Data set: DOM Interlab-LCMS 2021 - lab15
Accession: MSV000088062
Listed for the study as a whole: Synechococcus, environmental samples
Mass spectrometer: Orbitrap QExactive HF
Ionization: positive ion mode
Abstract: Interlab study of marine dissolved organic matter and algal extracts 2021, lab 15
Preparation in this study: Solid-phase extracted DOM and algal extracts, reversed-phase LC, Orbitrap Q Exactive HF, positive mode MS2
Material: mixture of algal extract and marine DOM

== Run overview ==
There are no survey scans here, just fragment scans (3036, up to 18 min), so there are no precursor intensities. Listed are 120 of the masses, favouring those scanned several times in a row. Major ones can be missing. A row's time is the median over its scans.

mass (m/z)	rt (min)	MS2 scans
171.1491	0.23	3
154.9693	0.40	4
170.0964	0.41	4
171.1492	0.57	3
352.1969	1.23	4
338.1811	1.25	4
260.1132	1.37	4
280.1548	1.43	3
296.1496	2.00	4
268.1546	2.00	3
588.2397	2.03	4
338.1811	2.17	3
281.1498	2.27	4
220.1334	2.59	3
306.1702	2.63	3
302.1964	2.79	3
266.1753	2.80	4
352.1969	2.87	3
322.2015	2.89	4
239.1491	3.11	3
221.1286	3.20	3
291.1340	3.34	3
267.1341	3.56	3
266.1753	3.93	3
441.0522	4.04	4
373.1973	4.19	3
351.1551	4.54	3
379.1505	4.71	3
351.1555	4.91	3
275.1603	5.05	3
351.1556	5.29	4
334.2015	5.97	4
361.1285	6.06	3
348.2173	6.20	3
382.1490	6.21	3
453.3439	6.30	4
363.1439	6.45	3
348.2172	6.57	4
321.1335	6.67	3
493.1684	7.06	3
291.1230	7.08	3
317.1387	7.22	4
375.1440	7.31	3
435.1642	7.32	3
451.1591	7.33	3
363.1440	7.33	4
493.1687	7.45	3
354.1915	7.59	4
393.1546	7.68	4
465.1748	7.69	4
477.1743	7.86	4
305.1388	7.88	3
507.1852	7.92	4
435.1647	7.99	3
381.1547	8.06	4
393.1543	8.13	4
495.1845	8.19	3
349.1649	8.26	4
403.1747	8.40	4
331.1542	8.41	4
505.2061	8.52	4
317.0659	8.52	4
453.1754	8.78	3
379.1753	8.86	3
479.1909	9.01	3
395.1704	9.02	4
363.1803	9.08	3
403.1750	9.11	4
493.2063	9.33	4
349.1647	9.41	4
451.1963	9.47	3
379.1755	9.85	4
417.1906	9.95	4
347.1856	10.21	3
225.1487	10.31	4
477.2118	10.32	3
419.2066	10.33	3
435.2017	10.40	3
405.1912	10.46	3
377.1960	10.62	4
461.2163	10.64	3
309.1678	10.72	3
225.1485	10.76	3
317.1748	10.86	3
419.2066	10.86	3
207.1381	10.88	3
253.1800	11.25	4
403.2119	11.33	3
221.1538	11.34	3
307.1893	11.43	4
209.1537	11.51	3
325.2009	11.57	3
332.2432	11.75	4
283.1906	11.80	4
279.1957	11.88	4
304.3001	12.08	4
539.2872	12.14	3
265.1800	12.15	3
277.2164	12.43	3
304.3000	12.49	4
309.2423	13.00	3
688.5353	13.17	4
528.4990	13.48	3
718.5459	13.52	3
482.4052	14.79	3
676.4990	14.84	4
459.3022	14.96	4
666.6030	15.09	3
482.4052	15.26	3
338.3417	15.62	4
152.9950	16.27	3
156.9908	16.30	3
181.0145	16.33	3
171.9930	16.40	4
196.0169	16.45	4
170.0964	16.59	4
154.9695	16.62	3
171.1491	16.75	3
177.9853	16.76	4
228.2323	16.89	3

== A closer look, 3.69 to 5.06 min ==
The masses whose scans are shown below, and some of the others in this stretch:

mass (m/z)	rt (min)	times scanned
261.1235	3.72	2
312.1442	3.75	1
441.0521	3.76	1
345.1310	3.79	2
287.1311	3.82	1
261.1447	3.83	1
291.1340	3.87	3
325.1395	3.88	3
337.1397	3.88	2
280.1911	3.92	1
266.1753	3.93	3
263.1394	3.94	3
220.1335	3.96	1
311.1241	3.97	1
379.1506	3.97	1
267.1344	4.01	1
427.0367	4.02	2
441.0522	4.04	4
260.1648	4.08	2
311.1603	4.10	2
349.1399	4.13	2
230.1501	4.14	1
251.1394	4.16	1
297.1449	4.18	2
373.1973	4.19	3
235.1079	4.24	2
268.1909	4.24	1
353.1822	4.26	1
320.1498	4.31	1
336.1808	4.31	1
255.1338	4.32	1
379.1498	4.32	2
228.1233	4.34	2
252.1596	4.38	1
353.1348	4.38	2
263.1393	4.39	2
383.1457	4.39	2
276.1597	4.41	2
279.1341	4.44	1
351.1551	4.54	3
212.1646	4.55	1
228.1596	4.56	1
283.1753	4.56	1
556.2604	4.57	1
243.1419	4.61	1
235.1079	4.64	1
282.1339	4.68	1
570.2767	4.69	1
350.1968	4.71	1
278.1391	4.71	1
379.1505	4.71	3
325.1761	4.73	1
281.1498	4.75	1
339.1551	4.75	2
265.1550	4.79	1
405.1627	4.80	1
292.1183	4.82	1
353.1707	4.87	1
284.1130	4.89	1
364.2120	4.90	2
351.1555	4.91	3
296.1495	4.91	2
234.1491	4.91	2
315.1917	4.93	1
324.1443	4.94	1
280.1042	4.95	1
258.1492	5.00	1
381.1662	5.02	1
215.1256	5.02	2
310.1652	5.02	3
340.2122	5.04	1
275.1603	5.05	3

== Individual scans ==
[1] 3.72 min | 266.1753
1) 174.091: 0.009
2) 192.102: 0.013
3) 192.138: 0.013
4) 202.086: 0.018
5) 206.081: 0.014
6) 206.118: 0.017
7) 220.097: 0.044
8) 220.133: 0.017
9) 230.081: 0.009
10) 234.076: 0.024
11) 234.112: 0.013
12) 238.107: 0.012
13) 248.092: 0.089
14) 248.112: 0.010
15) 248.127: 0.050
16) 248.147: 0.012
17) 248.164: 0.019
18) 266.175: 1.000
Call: The ion is C15H24NO3+. This scan alone may not settle the call.

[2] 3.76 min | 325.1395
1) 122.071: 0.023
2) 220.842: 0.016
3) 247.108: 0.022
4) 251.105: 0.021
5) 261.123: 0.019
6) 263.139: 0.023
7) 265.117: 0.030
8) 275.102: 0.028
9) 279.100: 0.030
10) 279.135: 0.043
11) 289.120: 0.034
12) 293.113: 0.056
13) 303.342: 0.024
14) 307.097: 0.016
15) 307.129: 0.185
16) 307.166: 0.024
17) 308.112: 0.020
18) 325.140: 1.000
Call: Ion C15H21N2O6+, likely [M+H]+ of C15H20N2O6; structure open. Confidence 0.71.
Assigned peaks:
  247.108 C13H15N2O3+
  261.123 C14H17N2O3+
  263.139 C14H19N2O3+
  275.102 C14H15N2O4+
  279.135 C14H19N2O4+
  289.120 C15H17N2O4+
  307.129 C15H19N2O5+
  325.140 C15H21N2O6+ precursor

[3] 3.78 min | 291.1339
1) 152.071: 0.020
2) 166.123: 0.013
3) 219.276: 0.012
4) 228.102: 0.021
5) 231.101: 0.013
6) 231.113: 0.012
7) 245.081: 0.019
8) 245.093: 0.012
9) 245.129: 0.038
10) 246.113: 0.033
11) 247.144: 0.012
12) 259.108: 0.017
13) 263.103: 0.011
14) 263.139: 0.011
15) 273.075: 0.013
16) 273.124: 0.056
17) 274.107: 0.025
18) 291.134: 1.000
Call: The ion is C15H19N2O4+. Confidence 0.98.
Assigned peaks:
  152.071 C8H10NO2+
  166.123 C10H16NO+
  228.102 C14H14NO2+
  231.101 C14H15O3+
  231.113 C13H15N2O2+
  245.081 C14H13O4+
  245.093 C13H13N2O3+
  245.129 C14H17N2O2+
  246.113 C14H16NO3+
  247.144 C14H19N2O2+
  259.108 C14H15N2O3+
  263.103 C13H15N2O4+
  263.139 C14H19N2O3+
  273.124 C15H17N2O3+
  291.134 C15H19N2O4+ precursor

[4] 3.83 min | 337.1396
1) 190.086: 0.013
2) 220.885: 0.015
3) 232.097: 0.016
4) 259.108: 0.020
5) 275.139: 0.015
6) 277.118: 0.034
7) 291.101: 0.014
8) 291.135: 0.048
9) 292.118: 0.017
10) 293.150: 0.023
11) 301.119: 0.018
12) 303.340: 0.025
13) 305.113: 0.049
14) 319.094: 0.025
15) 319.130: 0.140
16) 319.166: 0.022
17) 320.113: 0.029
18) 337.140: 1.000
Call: Best ion formula, uncertain: C16H21N2O6+. Confidence 0.81.
Assigned peaks:
  190.086 C11H12NO2+
  232.097 C13H14NO3+
  259.108 C14H15N2O3+
  277.118 C14H17N2O4+
  291.135 C15H19N2O4+
  293.150 C15H21N2O4+
  301.119 C16H17N2O4+
  305.113 C15H17N2O5+
  319.130 C16H19N2O5+
  320.113 C16H18NO6+
  337.140 C16H21N2O6+ precursor

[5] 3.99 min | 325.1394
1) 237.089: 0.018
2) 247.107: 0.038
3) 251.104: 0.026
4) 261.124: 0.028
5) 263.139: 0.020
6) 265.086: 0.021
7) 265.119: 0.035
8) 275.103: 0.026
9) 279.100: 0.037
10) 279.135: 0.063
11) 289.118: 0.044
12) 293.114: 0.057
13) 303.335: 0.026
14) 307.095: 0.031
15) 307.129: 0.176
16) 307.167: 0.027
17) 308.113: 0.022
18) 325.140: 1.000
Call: Ion C15H21N2O6+, likely [M+H]+ of C15H20N2O6; structure open. Confidence 0.77.
Assigned peaks:
  251.104 C12H15N2O4+
  261.124 C14H17N2O3+
  263.139 C14H19N2O3+
  265.119 C13H17N2O4+
  275.103 C14H15N2O4+
  279.135 C14H19N2O4+
  289.118 C15H17N2O4+
  293.114 C14H17N2O5+
  307.129 C15H19N2O5+
  308.113 C15H18NO6+
  325.140 C15H21N2O6+ precursor

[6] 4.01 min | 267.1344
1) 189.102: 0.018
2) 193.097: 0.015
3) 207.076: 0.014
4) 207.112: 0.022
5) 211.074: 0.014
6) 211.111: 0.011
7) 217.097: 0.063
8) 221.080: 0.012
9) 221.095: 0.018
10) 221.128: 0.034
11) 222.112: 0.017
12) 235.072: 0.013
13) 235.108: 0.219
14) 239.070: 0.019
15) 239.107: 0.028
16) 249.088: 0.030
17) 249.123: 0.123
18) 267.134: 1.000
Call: The ion is C13H19N2O4+. Confidence 0.99.
Assigned peaks:
  189.102 C11H13N2O+
  193.097 C10H13N2O2+
  207.076 C10H11N2O3+
  217.097 C12H13N2O2+
  221.080 C12H13O4+
  222.112 C12H16NO3+
  235.108 C12H15N2O3+
  249.123 C13H17N2O3+
  267.134 C13H19N2O4+ precursor

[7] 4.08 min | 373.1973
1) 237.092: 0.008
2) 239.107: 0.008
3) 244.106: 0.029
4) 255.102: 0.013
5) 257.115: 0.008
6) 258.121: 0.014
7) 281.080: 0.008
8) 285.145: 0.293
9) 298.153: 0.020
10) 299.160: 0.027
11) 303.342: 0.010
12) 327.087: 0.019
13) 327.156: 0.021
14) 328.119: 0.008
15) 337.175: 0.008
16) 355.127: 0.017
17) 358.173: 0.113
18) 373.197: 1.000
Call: Ion C17H29N2O7+, likely [M+H]+ of C17H28N2O7; structure open. Confidence 0.91. Likely class: Carboxylic acids and derivatives.
Assigned peaks:
  255.102 C16H15O3+
  285.145 C13H21N2O5+
  299.160 C14H23N2O5+
  327.156 C15H23N2O6+
  358.173 C16H26N2O7+•
  373.197 C17H29N2O7+ precursor

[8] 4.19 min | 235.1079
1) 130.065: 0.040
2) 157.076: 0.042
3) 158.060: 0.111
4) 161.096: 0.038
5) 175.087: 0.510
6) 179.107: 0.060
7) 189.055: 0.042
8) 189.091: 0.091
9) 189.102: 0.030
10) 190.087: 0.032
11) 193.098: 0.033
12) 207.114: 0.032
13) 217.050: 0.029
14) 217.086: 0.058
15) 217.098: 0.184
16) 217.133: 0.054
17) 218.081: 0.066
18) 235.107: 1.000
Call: Ion C12H15N2O3+, likely [M+H]+ of C12H14N2O3; structure open. Confidence 0.82.
Assigned peaks:
  130.065 C9H8N+
  157.076 C10H9N2+
  158.060 C10H8NO+
  161.096 C11H13O+
  175.087 C10H11N2O+
  179.107 C11H15O2+
  189.055 C11H9O3+
  189.102 C11H13N2O+
  190.087 C11H12NO2+
  193.098 C10H13N2O2+
  207.114 C11H15N2O2+
  217.098 C12H13N2O2+
  218.081 C12H12NO3+
  235.107 C12H15N2O3+ precursor

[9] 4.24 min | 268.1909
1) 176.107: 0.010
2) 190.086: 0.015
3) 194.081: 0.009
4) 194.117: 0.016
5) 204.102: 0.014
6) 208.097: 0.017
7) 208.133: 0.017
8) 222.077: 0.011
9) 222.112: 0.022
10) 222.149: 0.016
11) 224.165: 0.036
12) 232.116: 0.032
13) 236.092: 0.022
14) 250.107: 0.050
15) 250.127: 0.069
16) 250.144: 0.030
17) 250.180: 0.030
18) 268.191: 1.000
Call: Ion C15H26NO3+, likely [M+H]+ of C15H25NO3; structure open.

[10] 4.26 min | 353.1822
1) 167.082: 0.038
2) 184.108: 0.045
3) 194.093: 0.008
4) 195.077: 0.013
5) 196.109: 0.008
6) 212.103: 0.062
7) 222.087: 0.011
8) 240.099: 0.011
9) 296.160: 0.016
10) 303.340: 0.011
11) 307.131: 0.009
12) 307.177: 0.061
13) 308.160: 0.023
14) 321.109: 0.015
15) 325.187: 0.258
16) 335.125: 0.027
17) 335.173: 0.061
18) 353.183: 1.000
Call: The ion is C16H25N4O5+. Confidence 1.00.
Assigned peaks:
  167.082 C8H11N2O2+
  184.108 C8H14N3O2+
  195.077 C9H11N2O3+
  212.103 C9H14N3O3+
  222.087 C10H12N3O3+
  240.099 C10H14N3O4+
  296.160 C14H22N3O4+
  307.177 C15H23N4O3+
  325.187 C15H25N4O4+
  335.173 C16H23N4O4+
  353.183 C16H25N4O5+ precursor

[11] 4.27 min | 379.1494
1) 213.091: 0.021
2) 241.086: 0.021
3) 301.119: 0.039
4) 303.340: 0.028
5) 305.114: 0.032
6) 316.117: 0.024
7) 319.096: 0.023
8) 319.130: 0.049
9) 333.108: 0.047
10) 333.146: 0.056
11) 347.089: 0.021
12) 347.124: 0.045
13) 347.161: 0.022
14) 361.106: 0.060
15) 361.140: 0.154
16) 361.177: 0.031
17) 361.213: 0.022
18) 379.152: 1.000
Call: The ion is C18H23N2O7+. Confidence 0.99.
Assigned peaks:
  213.091 C14H13O2+
  241.086 C15H13O3+
  301.119 C16H17N2O4+
  305.114 C15H17N2O5+
  319.130 C16H19N2O5+
  333.108 C16H17N2O6+
  333.146 C17H21N2O5+
  347.124 C17H19N2O6+
  361.140 C18H21N2O6+
  379.152 C18H23N2O7+ precursor

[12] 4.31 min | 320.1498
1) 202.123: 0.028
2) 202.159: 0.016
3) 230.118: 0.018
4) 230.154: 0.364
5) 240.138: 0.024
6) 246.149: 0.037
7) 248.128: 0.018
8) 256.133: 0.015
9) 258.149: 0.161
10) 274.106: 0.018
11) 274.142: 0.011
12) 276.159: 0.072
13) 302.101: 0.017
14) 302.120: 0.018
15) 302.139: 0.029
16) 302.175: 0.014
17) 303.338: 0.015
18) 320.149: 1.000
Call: Ion C17H22NO5+, likely [M+H]+ of C17H21NO5; structure open. Confidence 0.86.
Assigned peaks:
  202.123 C13H16NO+
  202.159 C14H20N+
  230.118 C14H16NO2+
  230.154 C15H20NO+
  240.138 C16H18NO+
  246.149 C15H20NO2+
  248.128 C14H18NO3+
  256.133 C16H18NO2+
  258.149 C16H20NO2+
  276.159 C16H22NO3+
  302.139 C17H20NO4+
  320.149 C17H22NO5+ precursor

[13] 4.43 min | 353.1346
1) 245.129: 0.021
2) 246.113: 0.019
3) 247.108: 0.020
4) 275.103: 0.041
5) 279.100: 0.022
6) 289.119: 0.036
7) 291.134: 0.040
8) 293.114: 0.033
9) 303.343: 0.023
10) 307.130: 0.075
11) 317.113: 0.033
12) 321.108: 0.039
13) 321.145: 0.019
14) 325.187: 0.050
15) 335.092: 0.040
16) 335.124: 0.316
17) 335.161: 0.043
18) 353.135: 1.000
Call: The ion is C16H21N2O7+. Confidence 0.94.
Assigned peaks:
  245.129 C14H17N2O2+
  246.113 C14H16NO3+
  247.108 C13H15N2O3+
  275.103 C14H15N2O4+
  289.119 C15H17N2O4+
  291.134 C15H19N2O4+
  293.114 C14H17N2O5+
  307.130 C15H19N2O5+
  317.113 C16H17N2O5+
  321.108 C15H17N2O6+
  335.124 C16H19N2O6+
  353.135 C16H21N2O7+ precursor

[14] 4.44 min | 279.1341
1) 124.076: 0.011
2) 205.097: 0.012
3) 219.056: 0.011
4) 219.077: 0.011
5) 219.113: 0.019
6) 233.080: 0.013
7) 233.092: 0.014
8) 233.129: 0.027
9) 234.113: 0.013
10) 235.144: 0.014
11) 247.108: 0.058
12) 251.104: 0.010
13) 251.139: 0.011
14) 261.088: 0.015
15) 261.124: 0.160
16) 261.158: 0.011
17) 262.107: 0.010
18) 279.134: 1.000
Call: Best ion formula, uncertain: C14H19N2O4+. Confidence 0.90.
Assigned peaks:
  124.076 C7H10NO+
  205.097 C11H13N2O2+
  219.077 C11H11N2O3+
  219.113 C12H15N2O2+
  233.092 C12H13N2O3+
  233.129 C13H17N2O2+
  234.113 C13H16NO3+
  235.144 C13H19N2O2+
  247.108 C13H15N2O3+
  251.104 C12H15N2O4+
  251.139 C13H19N2O3+
  261.124 C14H17N2O3+
  262.107 C14H16NO4+
  279.134 C14H19N2O4+ precursor

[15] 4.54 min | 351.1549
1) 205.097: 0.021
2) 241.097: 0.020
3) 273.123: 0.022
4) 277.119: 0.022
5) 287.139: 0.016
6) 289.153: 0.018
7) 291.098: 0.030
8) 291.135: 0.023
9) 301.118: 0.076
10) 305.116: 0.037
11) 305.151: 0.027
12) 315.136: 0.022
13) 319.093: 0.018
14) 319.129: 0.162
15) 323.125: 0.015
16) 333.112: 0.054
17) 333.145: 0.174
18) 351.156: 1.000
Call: Best ion formula, uncertain: C17H23N2O6+. Confidence 0.75.
Assigned peaks:
  205.097 C11H13N2O2+
  241.097 C14H13N2O2+
  273.123 C15H17N2O3+
  277.119 C14H17N2O4+
  287.139 C16H19N2O3+
  291.098 C14H15N2O5+
  291.135 C15H19N2O4+
  301.118 C16H17N2O4+
  305.151 C16H21N2O4+
  315.136 C17H19N2O4+
  319.129 C16H19N2O5+
  323.125 C15H19N2O6+
  333.145 C17H21N2O5+
  351.156 C17H23N2O6+ precursor

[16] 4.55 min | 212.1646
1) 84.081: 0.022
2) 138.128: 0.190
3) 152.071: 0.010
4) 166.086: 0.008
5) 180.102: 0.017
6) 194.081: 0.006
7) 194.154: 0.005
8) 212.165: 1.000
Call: The ion is C12H22NO2+. Confidence 1.00.
Assigned peaks:
  84.081 C5H10N+
  138.128 C9H16N+
  212.165 C12H22NO2+ precursor

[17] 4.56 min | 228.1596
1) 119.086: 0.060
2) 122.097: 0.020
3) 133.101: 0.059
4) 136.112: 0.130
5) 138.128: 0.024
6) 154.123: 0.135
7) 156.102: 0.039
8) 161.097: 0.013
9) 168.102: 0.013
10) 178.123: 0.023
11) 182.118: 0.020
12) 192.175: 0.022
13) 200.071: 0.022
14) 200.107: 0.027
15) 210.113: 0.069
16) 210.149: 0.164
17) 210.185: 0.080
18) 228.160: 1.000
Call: Ion C12H22NO3+, likely [M+H]+ of C12H21NO3; structure open. Confidence 0.87.
Assigned peaks:
  119.086 C9H11+
  122.097 C8H12N+
  133.101 C10H13+
  136.112 C9H14N+
  138.128 C9H16N+
  154.123 C9H16NO+
  156.102 C8H14NO2+
  161.097 C11H13O+
  168.102 C9H14NO2+
  178.123 C11H16NO+
  182.118 C10H16NO2+
  210.149 C12H20NO2+
  228.160 C12H22NO3+ precursor

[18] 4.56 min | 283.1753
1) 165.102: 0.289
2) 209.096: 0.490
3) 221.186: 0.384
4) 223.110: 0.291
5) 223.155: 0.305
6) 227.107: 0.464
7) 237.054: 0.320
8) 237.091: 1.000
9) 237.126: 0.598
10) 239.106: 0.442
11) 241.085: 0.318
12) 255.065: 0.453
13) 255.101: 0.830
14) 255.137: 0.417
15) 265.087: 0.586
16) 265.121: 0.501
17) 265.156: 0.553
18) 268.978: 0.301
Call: Neutral losses: C2H4O2 to 223.155. Formula: undetermined. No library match.

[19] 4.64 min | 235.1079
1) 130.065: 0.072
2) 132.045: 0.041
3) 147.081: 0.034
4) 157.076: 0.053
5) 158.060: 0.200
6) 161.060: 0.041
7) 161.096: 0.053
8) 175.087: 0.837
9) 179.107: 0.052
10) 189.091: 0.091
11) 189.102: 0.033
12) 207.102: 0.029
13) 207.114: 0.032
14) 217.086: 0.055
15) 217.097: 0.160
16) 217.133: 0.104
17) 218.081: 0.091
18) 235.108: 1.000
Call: The ion is C12H15N2O3+. Confidence 1.00.
Assigned peaks:
  130.065 C9H8N+
  132.045 C8H6NO+
  147.081 C10H11O+
  157.076 C10H9N2+
  158.060 C10H8NO+
  161.060 C10H9O2+
  161.096 C11H13O+
  175.087 C10H11N2O+
  179.107 C11H15O2+
  217.097 C12H13N2O2+
  218.081 C12H12NO3+
  235.108 C12H15N2O3+ precursor

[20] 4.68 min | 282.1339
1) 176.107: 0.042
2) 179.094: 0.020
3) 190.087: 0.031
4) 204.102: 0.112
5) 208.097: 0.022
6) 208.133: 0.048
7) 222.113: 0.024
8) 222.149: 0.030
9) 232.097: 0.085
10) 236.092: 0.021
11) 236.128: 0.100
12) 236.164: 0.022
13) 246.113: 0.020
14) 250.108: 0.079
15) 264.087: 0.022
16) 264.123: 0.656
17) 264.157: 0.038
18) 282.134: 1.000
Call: Ion C14H20NO5+, likely [M+H]+ of C14H19NO5; structure open. Confidence 0.95.
Assigned peaks:
  176.107 C11H14NO+
  190.087 C11H12NO2+
  204.102 C12H14NO2+
  208.133 C12H18NO2+
  232.097 C13H14NO3+
  236.128 C13H18NO3+
  250.108 C13H16NO4+
  264.123 C14H18NO4+
  282.134 C14H20NO5+ precursor

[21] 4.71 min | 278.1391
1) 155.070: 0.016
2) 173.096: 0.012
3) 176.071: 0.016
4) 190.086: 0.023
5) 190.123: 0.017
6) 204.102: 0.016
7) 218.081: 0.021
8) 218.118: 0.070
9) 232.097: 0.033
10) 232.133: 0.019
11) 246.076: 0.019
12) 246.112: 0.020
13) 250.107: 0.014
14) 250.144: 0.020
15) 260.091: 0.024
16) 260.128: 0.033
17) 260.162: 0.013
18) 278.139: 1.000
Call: The ion is C15H20NO4+. Confidence 1.00.
Assigned peaks:
  155.070 C8H11O3+
  173.096 C12H13O+
  176.071 C10H10NO2+
  190.086 C11H12NO2+
  190.123 C12H16NO+
  204.102 C12H14NO2+
  218.081 C12H12NO3+
  218.118 C13H16NO2+
  232.097 C13H14NO3+
  232.133 C14H18NO2+
  246.112 C14H16NO3+
  250.107 C13H16NO4+
  250.144 C14H20NO3+
  260.128 C15H18NO3+
  278.139 C15H20NO4+ precursor

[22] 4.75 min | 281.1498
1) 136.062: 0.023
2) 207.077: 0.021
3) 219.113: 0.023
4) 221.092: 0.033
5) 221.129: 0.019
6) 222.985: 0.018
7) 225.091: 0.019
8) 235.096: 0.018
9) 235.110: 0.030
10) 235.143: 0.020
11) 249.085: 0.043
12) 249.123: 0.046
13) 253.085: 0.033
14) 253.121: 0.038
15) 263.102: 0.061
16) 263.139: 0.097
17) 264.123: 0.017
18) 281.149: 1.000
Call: Best ion formula, uncertain: C14H21N2O4+. Another ion of the same compound would help confirm this. Confidence 0.76.
Assigned peaks:
  207.077 C10H11N2O3+
  219.113 C12H15N2O2+
  221.092 C11H13N2O3+
  221.129 C12H17N2O2+
  235.096 C13H15O4+
  249.123 C13H17N2O3+
  263.139 C14H19N2O3+
  264.123 C14H18NO4+
  281.149 C14H21N2O4+ precursor

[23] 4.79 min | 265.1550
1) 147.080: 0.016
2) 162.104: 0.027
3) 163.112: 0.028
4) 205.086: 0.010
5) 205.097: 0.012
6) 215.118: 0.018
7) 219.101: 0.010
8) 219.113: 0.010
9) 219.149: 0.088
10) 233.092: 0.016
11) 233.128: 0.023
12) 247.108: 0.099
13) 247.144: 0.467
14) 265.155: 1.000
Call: The ion is C14H21N2O3+. Confidence 1.00.
Chance of each structure for C14H20N2O3 [M+H]+:
  CC(C)C(NC(=O)CNCc1ccccc1)C(=O)O (5%)
  Phenylalanylvaline, CC(C)C(NC(=O)C(N)Cc1ccccc1)C(=O)O (4%)
  Valylphenylalanine, CC(C)C(N)C(=O)NC(Cc1ccccc1)C(=O)O (4%)
  none of these (87%)
Assigned peaks:
  163.112 C11H15O+
  219.149 C13H19N2O+
  233.128 C13H17N2O2+
  247.144 C14H19N2O2+
  265.155 C14H21N2O3+ precursor

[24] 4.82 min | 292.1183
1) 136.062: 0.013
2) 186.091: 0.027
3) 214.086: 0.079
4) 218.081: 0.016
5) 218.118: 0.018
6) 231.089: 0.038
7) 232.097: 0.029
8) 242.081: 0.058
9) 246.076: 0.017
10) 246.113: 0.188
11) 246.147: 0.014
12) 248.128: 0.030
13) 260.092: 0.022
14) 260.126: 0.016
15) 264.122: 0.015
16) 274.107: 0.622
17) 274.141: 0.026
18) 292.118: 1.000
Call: The ion is C15H18NO5+. Confidence 1.00.
Assigned peaks:
  186.091 C12H12NO+
  214.086 C13H12NO2+
  232.097 C13H14NO3+
  242.081 C14H12NO3+
  246.113 C14H16NO3+
  248.128 C14H18NO3+
  274.107 C15H16NO4+
  292.118 C15H18NO5+ precursor

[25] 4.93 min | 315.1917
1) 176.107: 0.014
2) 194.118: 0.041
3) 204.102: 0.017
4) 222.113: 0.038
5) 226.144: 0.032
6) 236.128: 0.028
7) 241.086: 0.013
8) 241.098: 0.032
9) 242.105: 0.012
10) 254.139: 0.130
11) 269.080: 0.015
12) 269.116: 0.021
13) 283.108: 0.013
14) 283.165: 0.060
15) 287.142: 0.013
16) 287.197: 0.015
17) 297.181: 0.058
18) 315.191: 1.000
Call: Best ion formula, uncertain: C15H27N2O5+. Confidence 0.56.
Assigned peaks:
  194.118 C11H16NO2+
  204.102 C12H14NO2+
  222.113 C12H16NO3+
  226.144 C12H20NO3+
  236.128 C13H18NO3+
  254.139 C13H20NO4+
  283.165 C14H23N2O4+
  287.197 C14H27N2O4+
  297.181 C15H25N2O4+
  315.191 C15H27N2O5+ precursor

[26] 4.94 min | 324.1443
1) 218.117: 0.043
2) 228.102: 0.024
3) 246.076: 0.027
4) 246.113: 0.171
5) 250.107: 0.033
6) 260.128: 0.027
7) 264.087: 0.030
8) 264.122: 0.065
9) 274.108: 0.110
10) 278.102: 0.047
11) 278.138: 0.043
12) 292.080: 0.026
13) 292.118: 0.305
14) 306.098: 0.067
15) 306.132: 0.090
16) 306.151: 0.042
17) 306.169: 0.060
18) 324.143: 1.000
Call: Neutral losses: CH4O to 292.118. Ranked ion formulas (unconfirmed): C16H22NO6+ 0.93. The first would be C16H21NO6 as [M+H]+. Under C16H22NO6+: fragment formulas: 292.118 C15H18NO5+, 274.108 C15H16NO4+, 264.087 C13H14NO5+, 250.107 C13H16NO4+, 246.113 C14H16NO3+, 228.102 C14H14NO2+, 218.117 C13H16NO2+. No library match.

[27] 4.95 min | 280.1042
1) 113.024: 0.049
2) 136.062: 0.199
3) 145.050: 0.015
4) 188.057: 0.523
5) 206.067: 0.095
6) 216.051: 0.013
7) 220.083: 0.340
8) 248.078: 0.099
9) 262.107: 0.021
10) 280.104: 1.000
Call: Ion C11H14N5O4+, likely [M+H]+ of C11H13N5O4; structure open. Confidence 0.97.
Chance of each structure for C11H13N5O4 [M+H]+:
  COC(=O)CC(Nc1ncnc2nc[nH]c12)C(=O)OC (in silico) (17%)
  none of these (83%)
Assigned peaks:
  113.024 C5H5O3+
  136.062 C5H6N5+
  188.057 C8H6N5O+
  206.067 C8H8N5O2+
  220.083 C9H10N5O2+
  248.078 C10H10N5O3+
  280.104 C11H14N5O4+ precursor

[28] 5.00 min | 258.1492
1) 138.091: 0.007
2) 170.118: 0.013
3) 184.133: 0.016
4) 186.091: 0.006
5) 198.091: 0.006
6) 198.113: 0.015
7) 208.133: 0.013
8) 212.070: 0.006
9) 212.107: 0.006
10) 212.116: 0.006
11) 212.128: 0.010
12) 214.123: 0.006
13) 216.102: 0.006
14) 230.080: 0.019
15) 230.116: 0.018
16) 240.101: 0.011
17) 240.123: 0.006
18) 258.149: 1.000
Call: Best ion formula, uncertain: C16H20NO2+.

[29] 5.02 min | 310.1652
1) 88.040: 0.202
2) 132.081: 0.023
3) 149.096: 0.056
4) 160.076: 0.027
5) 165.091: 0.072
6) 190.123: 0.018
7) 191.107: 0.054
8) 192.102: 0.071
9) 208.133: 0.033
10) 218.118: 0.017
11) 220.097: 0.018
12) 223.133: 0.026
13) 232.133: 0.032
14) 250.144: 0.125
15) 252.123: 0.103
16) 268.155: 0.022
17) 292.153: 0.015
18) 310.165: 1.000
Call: The ion is C16H24NO5+. Confidence 1.00.
Assigned peaks:
  88.040 C3H6NO2+
  132.081 C9H10N+
  149.096 C10H13O+
  160.076 C10H10NO+
  165.091 C10H13O2+
  190.123 C12H16NO+
  191.107 C12H15O2+
  192.102 C11H14NO2+
  208.133 C12H18NO2+
  218.118 C13H16NO2+
  220.097 C12H14NO3+
  223.133 C13H19O3+
  232.133 C14H18NO2+
  250.144 C14H20NO3+
  252.123 C13H18NO4+
  268.155 C14H22NO4+
  310.165 C16H24NO5+ precursor

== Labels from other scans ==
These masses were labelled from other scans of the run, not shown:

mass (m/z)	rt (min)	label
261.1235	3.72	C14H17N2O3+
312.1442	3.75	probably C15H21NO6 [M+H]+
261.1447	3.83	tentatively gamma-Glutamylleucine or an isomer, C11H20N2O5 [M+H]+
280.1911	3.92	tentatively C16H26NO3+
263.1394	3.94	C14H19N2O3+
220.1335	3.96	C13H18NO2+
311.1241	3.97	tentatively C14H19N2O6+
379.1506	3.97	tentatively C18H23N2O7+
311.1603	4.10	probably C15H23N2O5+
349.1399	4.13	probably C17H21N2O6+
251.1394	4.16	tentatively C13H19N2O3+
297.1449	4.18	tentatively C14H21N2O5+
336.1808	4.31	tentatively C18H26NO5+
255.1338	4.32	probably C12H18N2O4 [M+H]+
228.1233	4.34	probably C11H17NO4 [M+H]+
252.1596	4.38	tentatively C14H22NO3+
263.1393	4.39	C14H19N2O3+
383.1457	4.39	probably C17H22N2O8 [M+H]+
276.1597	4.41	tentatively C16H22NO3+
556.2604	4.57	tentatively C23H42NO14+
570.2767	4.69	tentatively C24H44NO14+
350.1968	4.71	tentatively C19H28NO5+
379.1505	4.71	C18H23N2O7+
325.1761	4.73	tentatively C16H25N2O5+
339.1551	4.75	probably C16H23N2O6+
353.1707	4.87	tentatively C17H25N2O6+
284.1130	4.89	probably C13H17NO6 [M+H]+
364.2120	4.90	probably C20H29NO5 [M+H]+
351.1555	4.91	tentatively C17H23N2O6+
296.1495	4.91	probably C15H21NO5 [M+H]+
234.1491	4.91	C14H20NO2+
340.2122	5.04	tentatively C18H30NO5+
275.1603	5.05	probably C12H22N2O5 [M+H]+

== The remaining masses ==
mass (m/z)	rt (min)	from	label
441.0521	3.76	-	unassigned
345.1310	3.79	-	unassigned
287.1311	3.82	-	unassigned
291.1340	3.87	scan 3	C15H19N2O4+
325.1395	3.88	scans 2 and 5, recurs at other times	probably C15H20N2O6 [M+H]+ (perhaps background, or a peak's tail)
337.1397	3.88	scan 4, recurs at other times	tentatively C16H21N2O6+ (perhaps background, or a peak's tail)
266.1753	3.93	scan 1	probably C15H24NO3+
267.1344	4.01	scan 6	C13H19N2O4+
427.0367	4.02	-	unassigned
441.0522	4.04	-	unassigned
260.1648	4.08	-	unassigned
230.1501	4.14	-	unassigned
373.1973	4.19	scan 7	probably C17H28N2O7 [M+H]+
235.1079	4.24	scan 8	probably C12H14N2O3 [M+H]+
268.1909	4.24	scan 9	probably C15H25NO3 [M+H]+
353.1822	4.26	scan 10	C16H25N4O5+
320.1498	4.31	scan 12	probably C17H21NO5 [M+H]+
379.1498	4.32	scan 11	C18H23N2O7+
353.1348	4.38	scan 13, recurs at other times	C16H21N2O7+ (perhaps background, or a peak's tail)
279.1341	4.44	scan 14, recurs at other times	tentatively C14H19N2O4+ (perhaps background, or a peak's tail)
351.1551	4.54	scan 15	tentatively C17H23N2O6+
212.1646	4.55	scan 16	C12H22NO2+
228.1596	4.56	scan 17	probably C12H21NO3 [M+H]+
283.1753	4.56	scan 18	unassigned
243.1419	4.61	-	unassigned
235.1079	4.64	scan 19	C12H15N2O3+
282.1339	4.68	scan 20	probably C14H19NO5 [M+H]+
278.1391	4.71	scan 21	C15H20NO4+
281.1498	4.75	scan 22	tentatively C14H21N2O4+
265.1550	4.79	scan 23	C14H21N2O3+
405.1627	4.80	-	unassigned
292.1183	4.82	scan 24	C15H18NO5+
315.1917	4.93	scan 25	tentatively C15H27N2O5+
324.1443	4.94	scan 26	unassigned
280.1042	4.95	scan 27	probably C11H13N5O4 [M+H]+
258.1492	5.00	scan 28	tentatively C16H20NO2+
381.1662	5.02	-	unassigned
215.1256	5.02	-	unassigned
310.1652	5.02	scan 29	C16H24NO5+